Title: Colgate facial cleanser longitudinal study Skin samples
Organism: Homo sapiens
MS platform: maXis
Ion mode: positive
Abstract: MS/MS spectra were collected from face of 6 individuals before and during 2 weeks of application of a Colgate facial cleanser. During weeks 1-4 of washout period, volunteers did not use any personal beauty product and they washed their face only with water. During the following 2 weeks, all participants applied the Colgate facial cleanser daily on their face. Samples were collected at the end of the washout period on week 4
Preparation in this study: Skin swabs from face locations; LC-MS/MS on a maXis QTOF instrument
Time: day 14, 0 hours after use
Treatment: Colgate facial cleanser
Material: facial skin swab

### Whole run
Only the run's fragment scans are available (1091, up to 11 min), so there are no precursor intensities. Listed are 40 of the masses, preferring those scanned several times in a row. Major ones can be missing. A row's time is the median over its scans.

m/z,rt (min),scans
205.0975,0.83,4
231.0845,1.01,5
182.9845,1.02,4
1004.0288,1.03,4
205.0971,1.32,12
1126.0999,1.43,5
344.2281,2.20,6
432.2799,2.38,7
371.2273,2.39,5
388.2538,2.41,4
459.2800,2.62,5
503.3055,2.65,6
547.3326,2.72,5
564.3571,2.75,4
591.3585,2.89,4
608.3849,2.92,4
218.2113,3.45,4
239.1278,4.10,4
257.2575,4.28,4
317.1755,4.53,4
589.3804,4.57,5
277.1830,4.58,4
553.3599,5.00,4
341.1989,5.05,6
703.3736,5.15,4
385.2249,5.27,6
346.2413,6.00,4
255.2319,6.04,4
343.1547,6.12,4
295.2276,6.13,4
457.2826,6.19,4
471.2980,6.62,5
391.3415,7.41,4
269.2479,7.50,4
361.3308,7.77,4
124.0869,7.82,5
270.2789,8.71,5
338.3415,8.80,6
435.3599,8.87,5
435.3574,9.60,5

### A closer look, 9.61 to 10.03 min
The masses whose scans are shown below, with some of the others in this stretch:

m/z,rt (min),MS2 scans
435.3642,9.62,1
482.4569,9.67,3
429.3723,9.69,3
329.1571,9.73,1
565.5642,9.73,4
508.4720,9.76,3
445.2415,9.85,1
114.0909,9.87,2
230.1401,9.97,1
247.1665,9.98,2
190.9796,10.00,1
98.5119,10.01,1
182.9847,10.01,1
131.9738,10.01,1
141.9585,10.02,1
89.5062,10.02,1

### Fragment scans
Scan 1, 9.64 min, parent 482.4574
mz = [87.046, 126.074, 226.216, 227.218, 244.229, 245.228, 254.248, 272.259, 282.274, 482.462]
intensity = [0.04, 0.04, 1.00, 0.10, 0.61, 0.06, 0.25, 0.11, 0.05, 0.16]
C30H60NO3+; most likely C30H59NO3 as [M+H]+. No structure assigned. A better scan would help confirm this. Confidence 0.89.
Annotated peaks: m/z 482.462 precursor | m/z 272.259 C16H34NO2+ | m/z 254.248 C16H32NO+ | m/z 245.228 C18H29+ | m/z 226.216 C14H28NO+

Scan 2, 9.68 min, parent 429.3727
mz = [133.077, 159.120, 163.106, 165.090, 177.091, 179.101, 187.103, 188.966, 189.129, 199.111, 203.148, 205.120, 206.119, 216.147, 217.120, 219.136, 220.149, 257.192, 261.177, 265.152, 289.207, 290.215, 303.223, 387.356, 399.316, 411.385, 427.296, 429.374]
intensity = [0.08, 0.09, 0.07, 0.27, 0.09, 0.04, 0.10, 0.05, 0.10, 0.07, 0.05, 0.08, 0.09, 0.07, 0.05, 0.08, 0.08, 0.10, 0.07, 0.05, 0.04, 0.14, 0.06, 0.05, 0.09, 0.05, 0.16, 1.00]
Ion formula probably C29H49O2+.

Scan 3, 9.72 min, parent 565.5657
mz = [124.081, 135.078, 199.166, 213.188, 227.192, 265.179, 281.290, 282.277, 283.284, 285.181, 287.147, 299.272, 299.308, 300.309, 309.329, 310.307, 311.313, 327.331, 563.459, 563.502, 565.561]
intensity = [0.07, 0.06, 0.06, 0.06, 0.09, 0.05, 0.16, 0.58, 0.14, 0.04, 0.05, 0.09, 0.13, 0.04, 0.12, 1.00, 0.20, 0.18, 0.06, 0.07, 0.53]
[M+H]+ of C36H72N2O2; probably N-[2-(hexadecanoylamino)ethyl]octadecanamide, CCCCCCCCCCCCCCCCCC(=O)NCCNC(=O)CCCCCCCCCCCCCCC or a near isomer. A better scan would help confirm this. Confidence 0.73.
Annotated peaks: m/z 565.561 precursor | m/z 310.307 C20H40NO+ | m/z 299.272 C22H35+ | m/z 282.277 C18H36NO+

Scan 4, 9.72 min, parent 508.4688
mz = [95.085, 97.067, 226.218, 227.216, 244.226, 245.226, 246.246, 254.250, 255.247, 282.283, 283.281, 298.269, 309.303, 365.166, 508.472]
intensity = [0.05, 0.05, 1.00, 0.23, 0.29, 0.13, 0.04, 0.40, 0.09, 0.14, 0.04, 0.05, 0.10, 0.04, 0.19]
Ion formula probably C32H62NO3+. A better scan would help confirm this.

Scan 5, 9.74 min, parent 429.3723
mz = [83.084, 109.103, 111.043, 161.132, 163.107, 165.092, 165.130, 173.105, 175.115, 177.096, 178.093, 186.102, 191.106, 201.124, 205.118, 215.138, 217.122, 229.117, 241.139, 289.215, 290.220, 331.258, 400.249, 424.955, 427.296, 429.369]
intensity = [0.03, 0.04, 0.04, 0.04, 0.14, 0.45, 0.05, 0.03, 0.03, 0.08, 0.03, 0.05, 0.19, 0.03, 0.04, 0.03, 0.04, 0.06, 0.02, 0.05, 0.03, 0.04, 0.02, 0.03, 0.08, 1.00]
Ion formula C29H49O2+; adduct and structure open.

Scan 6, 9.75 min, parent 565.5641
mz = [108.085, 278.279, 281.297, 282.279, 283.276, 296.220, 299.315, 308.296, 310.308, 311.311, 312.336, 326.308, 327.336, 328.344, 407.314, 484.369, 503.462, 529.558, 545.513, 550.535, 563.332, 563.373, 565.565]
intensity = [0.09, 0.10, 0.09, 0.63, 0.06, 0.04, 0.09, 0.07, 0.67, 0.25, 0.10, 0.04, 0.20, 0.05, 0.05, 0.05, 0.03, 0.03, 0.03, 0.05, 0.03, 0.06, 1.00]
[M+H]+ of C36H72N2O2; probably N-[2-(hexadecanoylamino)ethyl]octadecanamide, CCCCCCCCCCCCCCCCCC(=O)NCCNC(=O)CCCCCCCCCCCCCCC or a near isomer. Confidence 0.72.
Annotated peaks: m/z 565.565 precursor | m/z 327.336 C20H43N2O+ | m/z 310.308 C20H40NO+ | m/z 308.296 C20H38NO+ | m/z 283.276 C17H35N2O+ | m/z 282.279 C18H36NO+ | m/z 281.297 C18H37N2+

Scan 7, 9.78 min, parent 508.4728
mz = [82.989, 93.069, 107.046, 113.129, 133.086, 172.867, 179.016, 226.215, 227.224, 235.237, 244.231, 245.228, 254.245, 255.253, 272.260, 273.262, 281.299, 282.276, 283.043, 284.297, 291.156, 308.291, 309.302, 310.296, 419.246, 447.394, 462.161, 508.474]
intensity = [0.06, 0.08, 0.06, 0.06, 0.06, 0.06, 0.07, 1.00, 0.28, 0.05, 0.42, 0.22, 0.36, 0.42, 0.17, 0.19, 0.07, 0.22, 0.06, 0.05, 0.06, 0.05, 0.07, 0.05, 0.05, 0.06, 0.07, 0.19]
Likely the lipid Cer 32:2;O2 (C32H61NO3, [M+H]+). Confidence 0.87.
Annotated peaks: m/z 508.474 precursor | m/z 282.276 C18H36NO+ | m/z 272.260 C16H34NO2+ | m/z 245.228 C18H29+ | m/z 226.215 C14H28NO+ | m/z 93.069 C7H9+

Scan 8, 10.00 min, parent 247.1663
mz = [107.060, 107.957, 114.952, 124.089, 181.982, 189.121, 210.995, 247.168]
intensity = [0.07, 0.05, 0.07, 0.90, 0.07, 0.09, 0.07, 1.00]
Ion formula C12H19N6+; adduct and structure open. A better scan would help confirm this.

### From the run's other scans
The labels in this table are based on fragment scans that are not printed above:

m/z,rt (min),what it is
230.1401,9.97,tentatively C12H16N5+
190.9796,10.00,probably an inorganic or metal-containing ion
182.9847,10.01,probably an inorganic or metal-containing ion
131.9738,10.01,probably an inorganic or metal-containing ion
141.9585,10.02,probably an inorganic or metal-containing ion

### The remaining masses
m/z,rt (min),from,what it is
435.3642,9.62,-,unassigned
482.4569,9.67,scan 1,probably C30H59NO3 [M+H]+
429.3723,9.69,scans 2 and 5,tentatively C29H49O2+
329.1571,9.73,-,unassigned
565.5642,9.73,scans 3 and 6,"likely N-[2-(hexadecanoylamino)ethyl]octadecanamide or an isomer, C36H72N2O2 [M+H]+, usually a lab contaminant"
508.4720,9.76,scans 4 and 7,"likely Cer 32:2;O2, C32H61NO3 [M+H]+"
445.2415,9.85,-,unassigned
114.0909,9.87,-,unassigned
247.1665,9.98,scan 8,probably C12H19N6+
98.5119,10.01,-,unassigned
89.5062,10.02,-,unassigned